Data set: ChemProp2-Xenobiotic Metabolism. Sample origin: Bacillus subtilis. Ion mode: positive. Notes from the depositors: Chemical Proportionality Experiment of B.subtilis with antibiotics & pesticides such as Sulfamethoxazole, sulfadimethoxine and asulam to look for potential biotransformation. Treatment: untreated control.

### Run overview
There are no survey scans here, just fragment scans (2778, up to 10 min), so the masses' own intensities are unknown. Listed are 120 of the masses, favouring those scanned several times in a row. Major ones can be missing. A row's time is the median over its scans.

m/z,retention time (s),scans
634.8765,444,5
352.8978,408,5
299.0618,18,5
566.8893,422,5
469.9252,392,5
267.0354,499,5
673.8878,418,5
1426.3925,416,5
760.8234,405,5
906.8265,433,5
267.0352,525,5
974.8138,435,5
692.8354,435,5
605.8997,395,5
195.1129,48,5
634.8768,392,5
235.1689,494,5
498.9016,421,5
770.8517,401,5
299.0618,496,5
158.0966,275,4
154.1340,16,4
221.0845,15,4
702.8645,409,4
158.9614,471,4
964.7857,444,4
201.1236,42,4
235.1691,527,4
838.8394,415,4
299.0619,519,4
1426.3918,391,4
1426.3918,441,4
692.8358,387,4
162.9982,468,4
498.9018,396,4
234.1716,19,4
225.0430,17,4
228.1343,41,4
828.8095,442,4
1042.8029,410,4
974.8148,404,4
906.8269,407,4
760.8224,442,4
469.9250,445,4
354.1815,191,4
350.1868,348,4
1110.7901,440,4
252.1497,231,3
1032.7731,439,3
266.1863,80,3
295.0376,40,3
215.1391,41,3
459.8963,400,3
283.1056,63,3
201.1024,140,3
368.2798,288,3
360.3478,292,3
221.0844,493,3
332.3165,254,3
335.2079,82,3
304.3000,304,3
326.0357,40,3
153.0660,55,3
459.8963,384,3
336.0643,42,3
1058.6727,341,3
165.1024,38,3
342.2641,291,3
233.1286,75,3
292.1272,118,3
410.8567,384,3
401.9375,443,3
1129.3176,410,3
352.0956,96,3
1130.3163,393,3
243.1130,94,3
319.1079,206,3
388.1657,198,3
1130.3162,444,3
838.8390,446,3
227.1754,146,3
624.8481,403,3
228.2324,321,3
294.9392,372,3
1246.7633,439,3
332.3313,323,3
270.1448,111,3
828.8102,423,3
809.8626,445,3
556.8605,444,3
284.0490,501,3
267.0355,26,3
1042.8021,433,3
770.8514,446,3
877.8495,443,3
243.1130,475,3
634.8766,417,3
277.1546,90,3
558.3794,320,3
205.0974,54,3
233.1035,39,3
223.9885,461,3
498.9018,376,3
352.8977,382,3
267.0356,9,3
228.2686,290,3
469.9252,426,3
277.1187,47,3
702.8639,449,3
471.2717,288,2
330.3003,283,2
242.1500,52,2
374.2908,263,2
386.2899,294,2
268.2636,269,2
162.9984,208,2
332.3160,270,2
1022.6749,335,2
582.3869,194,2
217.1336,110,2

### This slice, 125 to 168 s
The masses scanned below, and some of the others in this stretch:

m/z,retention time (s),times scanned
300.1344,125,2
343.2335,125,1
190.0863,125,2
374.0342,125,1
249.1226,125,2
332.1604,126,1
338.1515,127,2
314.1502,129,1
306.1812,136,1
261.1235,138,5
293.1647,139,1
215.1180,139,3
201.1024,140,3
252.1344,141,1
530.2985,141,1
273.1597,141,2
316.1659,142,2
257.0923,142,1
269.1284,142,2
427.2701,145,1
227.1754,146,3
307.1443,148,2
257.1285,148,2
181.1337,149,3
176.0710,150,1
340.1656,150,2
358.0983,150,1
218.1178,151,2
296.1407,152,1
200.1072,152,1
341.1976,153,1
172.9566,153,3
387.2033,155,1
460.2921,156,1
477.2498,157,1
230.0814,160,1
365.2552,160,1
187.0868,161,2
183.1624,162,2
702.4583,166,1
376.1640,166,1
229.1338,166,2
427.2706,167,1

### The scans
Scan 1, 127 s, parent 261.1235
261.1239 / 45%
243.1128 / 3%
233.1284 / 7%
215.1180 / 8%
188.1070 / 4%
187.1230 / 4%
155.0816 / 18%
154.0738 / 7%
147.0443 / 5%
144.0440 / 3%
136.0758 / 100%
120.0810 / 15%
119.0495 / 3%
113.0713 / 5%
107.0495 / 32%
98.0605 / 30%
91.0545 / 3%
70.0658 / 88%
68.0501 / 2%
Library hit: cyclo(tyrosyl-prolyl); C14H16N2O3; [M+H]+; O=C1C(Cc2ccc(O)cc2)N=C(O)C2CCCN12.
Peak assignments:
- 70.0658 = C4H8N+ pyrrolinium (proline/pyrrolidine immonium)
- 98.0605 = C5H8NO+
- 107.0495 = C7H7O+ hydroxybenzyl
- 113.0713 = C5H9N2O+
- 119.0495 = C8H7O+
- 136.0758 = C8H10NO+ tyrosine immonium
- 147.0443 = C9H7O2+
- 155.0816 = C7H11N2O2+ (*C1N=C(O)C2CCCN2C1=O)
- 188.1070 = C12H14NO+
- 233.1284 = C13H17N2O2+
- 261.1239 = C14H17N2O3+ precursor

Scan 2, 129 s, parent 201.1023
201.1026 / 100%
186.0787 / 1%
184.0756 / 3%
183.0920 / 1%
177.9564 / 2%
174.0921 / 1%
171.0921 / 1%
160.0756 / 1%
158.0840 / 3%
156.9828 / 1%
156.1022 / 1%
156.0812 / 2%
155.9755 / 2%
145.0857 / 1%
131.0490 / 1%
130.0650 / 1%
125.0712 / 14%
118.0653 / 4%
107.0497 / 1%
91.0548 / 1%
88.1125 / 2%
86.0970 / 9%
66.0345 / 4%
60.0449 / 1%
C12H13N2O+; most likely C12H12N2O as [M+H]+. No structure assigned.
Peak assignments:
- 60.0449 = C2H6NO+
- 66.0345 = C4H4N+
- 91.0548 = C7H7+
- 107.0497 = C7H7O+
- 118.0653 = C8H8N+
- 125.0712 = C6H9N2O+
- 156.0812 = C11H10N+
- 158.0840 = C10H10N2+•
- 160.0756 = C10H10NO+
- 184.0756 = C12H10NO+
- 201.1026 = C12H13N2O+ precursor

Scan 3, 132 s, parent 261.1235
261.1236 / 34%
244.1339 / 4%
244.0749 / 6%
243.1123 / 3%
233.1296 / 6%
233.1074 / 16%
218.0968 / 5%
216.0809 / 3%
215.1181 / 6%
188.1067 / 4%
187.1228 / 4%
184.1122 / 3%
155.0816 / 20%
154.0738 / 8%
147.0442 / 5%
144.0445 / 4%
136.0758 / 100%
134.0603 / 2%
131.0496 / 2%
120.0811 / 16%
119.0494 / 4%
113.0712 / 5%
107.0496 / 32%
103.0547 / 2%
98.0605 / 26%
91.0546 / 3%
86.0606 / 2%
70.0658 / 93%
cyclo(tyrosyl-prolyl), C14H16N2O3, [M+H]+, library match (level 2). SMILES C1CCN2C(=O)C(Cc3ccc(O)cc3)N=C(O)C12 Regioisomers cannot be ruled out by MS2.
Peak assignments:
- 70.0658 = C4H8N+ pyrrolinium (proline/pyrrolidine immonium)
- 98.0605 = C5H8NO+
- 107.0496 = C7H7O+ hydroxybenzyl
- 113.0712 = C5H9N2O+
- 119.0494 = C8H7O+
- 136.0758 = C8H10NO+ tyrosine immonium
- 147.0442 = C9H7O2+
- 155.0816 = C7H11N2O2+ (*C1N=C(O)C2CCCN2C1=O)
- 188.1067 = C12H14NO+
- 233.1296 = C13H17N2O2+
- 261.1236 = C14H17N2O3+ precursor

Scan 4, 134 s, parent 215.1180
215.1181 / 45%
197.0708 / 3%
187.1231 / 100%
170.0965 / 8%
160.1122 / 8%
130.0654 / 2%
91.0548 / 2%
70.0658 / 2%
The ion is C13H15N2O+. May be an in-source fragment.
Peak assignments:
- 160.1122 = C11H14N+
- 170.0965 = C12H12N+
- 187.1231 = C12H15N2+
- 215.1181 = C13H15N2O+ precursor

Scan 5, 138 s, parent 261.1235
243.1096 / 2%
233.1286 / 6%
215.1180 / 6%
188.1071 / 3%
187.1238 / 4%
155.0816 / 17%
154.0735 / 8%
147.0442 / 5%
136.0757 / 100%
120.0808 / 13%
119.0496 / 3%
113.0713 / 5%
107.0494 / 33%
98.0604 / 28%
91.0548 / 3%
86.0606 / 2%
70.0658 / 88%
Level 2: cyclo(tyrosyl-prolyl) | C14H16N2O3 | [M+H]+ | O=C1C(Cc2ccc(O)cc2)N=C(O)C2CCCN12 Isomers are not excluded.
Peak assignments:
- 70.0658 = C4H8N+ pyrrolinium (proline/pyrrolidine immonium)
- 98.0604 = C5H8NO+
- 107.0494 = C7H7O+ hydroxybenzyl
- 113.0713 = C5H9N2O+
- 119.0496 = C8H7O+
- 136.0757 = C8H10NO+ tyrosine immonium
- 147.0442 = C9H7O2+
- 155.0816 = C7H11N2O2+ (*C1N=C(O)C2CCCN2C1=O)
- 188.1071 = C12H14NO+
- 233.1286 = C13H17N2O2+

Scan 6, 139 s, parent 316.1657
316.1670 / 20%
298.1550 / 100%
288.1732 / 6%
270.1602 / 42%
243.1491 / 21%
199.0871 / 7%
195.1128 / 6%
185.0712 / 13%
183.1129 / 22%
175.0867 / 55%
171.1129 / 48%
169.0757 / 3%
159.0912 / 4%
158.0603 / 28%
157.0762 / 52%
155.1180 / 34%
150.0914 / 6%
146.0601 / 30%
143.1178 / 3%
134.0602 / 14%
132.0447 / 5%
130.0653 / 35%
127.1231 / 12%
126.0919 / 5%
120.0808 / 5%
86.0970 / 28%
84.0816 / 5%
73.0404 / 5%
Level 2: C17H21N3O3 | [M+H]+ | CC(C)CC1NC(=O)C2CC3(O)c4ccccc4NC3N2C1=O Stereochemistry is not determined. (Organoheterocyclic compounds / Indoles and derivatives).
Peak assignments:
- 73.0404 = C2H5N2O+
- 84.0816 = C5H10N+
- 86.0970 = C5H12N+
- 120.0808 = C8H10N+
- 126.0919 = C7H12NO+
- 127.1231 = C7H15N2+
- 130.0653 = C9H8N+
- 132.0447 = C8H6NO+
- 134.0602 = C8H8NO+
- 143.1178 = C7H15N2O+
- 146.0601 = C9H8NO+
- 150.0914 = C9H12NO+
- 155.1180 = C8H15N2O+
- 157.0762 = C10H9N2+
- 158.0603 = C10H8NO+
- 159.0912 = C10H11N2+
- 169.0757 = C11H9N2+
- 171.1129 = C8H15N2O2+
- 175.0867 = C10H11N2O+
- 183.1129 = C9H15N2O2+
- 185.0712 = C11H9N2O+
- 195.1128 = C10H15N2O2+
- 243.1491 = C15H19N2O+
- 270.1602 = C16H20N3O+
- 298.1550 = C17H20N3O2+
- 316.1670 = C17H22N3O3+ precursor

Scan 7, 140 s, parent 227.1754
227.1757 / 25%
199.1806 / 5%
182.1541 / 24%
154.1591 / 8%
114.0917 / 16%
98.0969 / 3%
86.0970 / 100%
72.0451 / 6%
The ion is C12H23N2O2+. Likely class: Carboxylic acids and derivatives.
Peak assignments:
- 72.0451 = C3H6NO+
- 86.0970 = C5H12N+
- 114.0917 = C6H12NO+
- 154.1591 = C10H20N+
- 182.1541 = C11H20NO+
- 199.1806 = C11H23N2O+
- 227.1757 = C12H23N2O2+ precursor

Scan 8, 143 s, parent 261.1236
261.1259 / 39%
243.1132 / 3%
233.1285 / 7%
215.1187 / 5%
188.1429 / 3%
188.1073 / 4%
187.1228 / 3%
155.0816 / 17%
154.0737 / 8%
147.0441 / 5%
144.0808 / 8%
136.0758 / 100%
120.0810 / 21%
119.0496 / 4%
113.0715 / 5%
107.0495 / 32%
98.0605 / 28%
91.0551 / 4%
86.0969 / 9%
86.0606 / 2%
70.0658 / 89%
C14H16N2O3, seen as [M+H]+. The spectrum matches cyclo(tyrosyl-prolyl), c1cc(O)ccc1CC1N=C(O)C2CCCN2C1=O (MSI level 2). Regioisomers cannot be ruled out by MS2. (Organic acids and derivatives > Carboxylic acids and derivatives).
Peak assignments:
- 70.0658 = C4H8N+ pyrrolinium (proline/pyrrolidine immonium)
- 98.0605 = C5H8NO+
- 107.0495 = C7H7O+ hydroxybenzyl
- 113.0715 = C5H9N2O+
- 119.0496 = C8H7O+
- 136.0758 = C8H10NO+ tyrosine immonium
- 147.0441 = C9H7O2+
- 155.0816 = C7H11N2O2+ (*C1N=C(O)C2CCCN2C1=O)
- 188.1073 = C12H14NO+
- 233.1285 = C13H17N2O2+
- 261.1259 = C14H17N2O3+ precursor

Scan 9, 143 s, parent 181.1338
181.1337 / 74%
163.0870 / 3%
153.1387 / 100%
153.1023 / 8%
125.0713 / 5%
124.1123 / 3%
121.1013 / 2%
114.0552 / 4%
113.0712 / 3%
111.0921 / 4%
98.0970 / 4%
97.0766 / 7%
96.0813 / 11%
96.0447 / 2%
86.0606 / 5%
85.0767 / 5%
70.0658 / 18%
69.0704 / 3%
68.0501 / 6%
The ion is C10H17N2O+. Likely class: Carboxylic acids and derivatives.
Peak assignments:
- 68.0501 = C4H6N+
- 70.0658 = C4H8N+
- 85.0767 = C4H9N2+
- 86.0606 = C4H8NO+
- 96.0813 = C6H10N+
- 97.0766 = C5H9N2+
- 111.0921 = C6H11N2+
- 125.0713 = C6H9N2O+
- 153.1023 = C8H13N2O+
- 153.1387 = C9H17N2+
- 181.1337 = C10H17N2O+ precursor

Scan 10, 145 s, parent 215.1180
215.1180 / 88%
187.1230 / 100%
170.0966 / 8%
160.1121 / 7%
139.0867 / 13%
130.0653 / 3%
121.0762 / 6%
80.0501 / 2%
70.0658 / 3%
The ion is C13H15N2O+.
Peak assignments:
- 121.0762 = C7H9N2+
- 139.0867 = C7H11N2O+
- 160.1121 = C11H14N+
- 170.0966 = C12H12N+
- 187.1230 = C12H15N2+
- 215.1180 = C13H15N2O+ precursor

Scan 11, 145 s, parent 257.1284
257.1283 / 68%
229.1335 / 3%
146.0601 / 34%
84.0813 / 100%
The ion is C15H17N2O2+.
Peak assignments:
- 84.0813 = C5H10N+
- 146.0601 = C9H8NO+
- 257.1283 = C15H17N2O2+ precursor

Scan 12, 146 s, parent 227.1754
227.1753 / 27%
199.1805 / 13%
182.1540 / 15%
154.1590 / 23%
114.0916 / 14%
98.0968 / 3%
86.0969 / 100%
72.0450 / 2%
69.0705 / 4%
The ion is C12H23N2O2+. Likely class: Carboxylic acids and derivatives.
Peak assignments:
- 69.0705 = C5H9+
- 86.0969 = C5H12N+
- 114.0916 = C6H12NO+
- 154.1590 = C10H20N+
- 182.1540 = C11H20NO+
- 199.1805 = C11H23N2O+
- 227.1753 = C12H23N2O2+ precursor

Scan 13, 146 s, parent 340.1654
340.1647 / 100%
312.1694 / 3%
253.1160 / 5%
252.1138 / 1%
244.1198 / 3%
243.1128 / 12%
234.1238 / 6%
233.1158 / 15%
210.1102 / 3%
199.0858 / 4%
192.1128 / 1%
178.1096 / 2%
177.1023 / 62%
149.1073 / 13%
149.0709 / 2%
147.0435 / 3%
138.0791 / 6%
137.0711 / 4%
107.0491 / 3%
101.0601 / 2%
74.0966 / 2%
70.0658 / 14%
The ion is C19H22N3O3+. Likely class: Carboxylic acids and derivatives.
Peak assignments:
- 70.0658 = C4H8N+
- 107.0491 = C7H7O+
- 137.0711 = C7H9N2O+
- 147.0435 = C9H7O2+
- 149.1073 = C9H13N2+
- 177.1023 = C10H13N2O+
- 233.1158 = C12H15N3O2+•
- 234.1238 = C12H16N3O2+
- 243.1128 = C14H15N2O2+
- 340.1647 = C19H22N3O3+ precursor

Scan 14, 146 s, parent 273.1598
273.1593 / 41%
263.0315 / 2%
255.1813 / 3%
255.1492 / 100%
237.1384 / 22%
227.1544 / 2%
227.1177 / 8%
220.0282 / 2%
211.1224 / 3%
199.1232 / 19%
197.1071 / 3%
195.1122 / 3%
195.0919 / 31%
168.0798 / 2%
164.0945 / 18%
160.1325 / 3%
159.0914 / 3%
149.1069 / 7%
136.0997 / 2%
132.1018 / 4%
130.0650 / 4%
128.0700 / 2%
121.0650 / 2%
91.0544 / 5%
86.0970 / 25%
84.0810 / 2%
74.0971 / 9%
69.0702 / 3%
The ion is C16H21N2O2+.
Peak assignments:
- 74.0971 = C4H12N+
- 86.0970 = C5H12N+
- 91.0544 = C7H7+
- 149.1069 = C9H13N2+
- 164.0945 = C9H12N2O+•
- 195.0919 = C13H11N2+
- 199.1232 = C13H15N2+
- 227.1177 = C14H15N2O+
- 237.1384 = C16H17N2+
- 255.1492 = C16H19N2O+
- 273.1593 = C16H21N2O2+ precursor

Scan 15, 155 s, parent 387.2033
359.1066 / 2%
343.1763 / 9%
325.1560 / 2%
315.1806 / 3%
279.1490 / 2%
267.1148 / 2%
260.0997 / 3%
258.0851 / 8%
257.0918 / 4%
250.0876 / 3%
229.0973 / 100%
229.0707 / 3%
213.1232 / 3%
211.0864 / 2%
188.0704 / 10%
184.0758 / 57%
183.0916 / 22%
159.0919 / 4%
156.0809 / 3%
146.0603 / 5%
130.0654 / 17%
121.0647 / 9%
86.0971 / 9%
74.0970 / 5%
Formula candidates: C20H27N4O4+ 0.34. Low-mass fragments fit 130.0654 C9H8N+, 121.0647 C8H9O+, 74.0970 C4H12N+. Possible markers: 130.0654 (indole methylene).

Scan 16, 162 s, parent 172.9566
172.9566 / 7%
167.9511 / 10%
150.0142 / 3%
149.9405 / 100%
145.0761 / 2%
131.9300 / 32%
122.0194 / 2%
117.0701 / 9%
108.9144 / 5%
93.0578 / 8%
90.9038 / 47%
Likely inorganic or metal-containing ion.

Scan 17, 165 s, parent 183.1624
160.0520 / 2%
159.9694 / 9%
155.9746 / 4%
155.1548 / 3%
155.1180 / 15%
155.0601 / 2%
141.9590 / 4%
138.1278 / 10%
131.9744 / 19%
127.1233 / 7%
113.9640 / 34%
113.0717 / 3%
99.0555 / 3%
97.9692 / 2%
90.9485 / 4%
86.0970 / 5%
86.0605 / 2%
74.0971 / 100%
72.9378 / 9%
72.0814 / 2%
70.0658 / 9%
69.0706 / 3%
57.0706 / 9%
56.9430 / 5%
Low-mass fragments fit 138.1278 C9H16N+, 127.1233 C7H15N2+, 86.0970 C5H12N+, 74.0971 C4H12N+.

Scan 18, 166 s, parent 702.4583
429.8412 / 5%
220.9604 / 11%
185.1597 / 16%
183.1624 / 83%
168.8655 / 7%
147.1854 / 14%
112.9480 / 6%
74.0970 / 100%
Formula candidates: C40H64NO9+ 0.30. Low-mass fragments fit 74.0970 C4H12N+.

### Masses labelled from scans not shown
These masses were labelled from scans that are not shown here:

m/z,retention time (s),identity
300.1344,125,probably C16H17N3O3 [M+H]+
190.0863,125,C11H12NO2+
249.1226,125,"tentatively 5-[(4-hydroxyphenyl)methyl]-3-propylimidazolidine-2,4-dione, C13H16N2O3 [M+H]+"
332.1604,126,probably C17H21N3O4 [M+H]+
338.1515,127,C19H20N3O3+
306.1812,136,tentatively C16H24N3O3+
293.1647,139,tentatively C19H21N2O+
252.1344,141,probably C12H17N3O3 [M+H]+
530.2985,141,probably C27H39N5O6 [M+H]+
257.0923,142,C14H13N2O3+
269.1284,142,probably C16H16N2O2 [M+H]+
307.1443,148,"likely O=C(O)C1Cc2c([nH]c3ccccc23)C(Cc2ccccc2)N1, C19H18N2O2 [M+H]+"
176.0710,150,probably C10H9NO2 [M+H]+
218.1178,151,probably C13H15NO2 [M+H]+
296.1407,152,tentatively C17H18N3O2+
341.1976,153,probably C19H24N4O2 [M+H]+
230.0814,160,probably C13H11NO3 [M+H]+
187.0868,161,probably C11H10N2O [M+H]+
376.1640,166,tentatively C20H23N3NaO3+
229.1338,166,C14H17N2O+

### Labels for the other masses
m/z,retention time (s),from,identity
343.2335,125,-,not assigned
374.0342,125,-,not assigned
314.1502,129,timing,probably [M+H-H2O]+ of the molecule that gives 332.1604 (C17H21N3O4)
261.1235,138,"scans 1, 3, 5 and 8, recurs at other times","putatively cyclo(tyrosyl-prolyl), C14H16N2O3 [M+H]+ (perhaps background, or a peak's tail)"
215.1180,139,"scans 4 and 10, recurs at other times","C13H15N2O+ (perhaps background, or a peak's tail)"
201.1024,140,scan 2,probably C12H12N2O [M+H]+
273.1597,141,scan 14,C16H21N2O2+
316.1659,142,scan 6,"putatively CC(C)CC1NC(=O)C2CC3(O)c4ccccc4NC3N2C1=O or an isomer, C17H21N3O3 [M+H]+"
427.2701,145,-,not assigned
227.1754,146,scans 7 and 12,C12H23N2O2+
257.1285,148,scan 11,C15H17N2O2+
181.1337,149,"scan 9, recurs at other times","C10H17N2O+ (perhaps background, or a peak's tail)"
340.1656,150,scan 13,C19H22N3O3+
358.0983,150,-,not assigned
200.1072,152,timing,probably [M+H-H2O]+ of the molecule that gives 218.1178 (C13H15NO2)
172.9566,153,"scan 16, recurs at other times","probably an inorganic or metal-containing ion (perhaps background, or a peak's tail)"
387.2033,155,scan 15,not assigned
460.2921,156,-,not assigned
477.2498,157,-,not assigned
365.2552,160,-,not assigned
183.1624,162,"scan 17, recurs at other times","not assigned (perhaps background, or a peak's tail)"
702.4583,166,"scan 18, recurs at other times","not assigned (perhaps background, or a peak's tail)"
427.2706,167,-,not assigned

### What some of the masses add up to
- At 126 s, 2 masses probably come from one molecule, C17H21N3O4: 332.1604 [M+H]+ and 314.1502 [M+H-H2O]+.
- At 151 s, 2 masses probably come from one molecule, C13H15NO2: 218.1178 [M+H]+ and 200.1072 [M+H-H2O]+.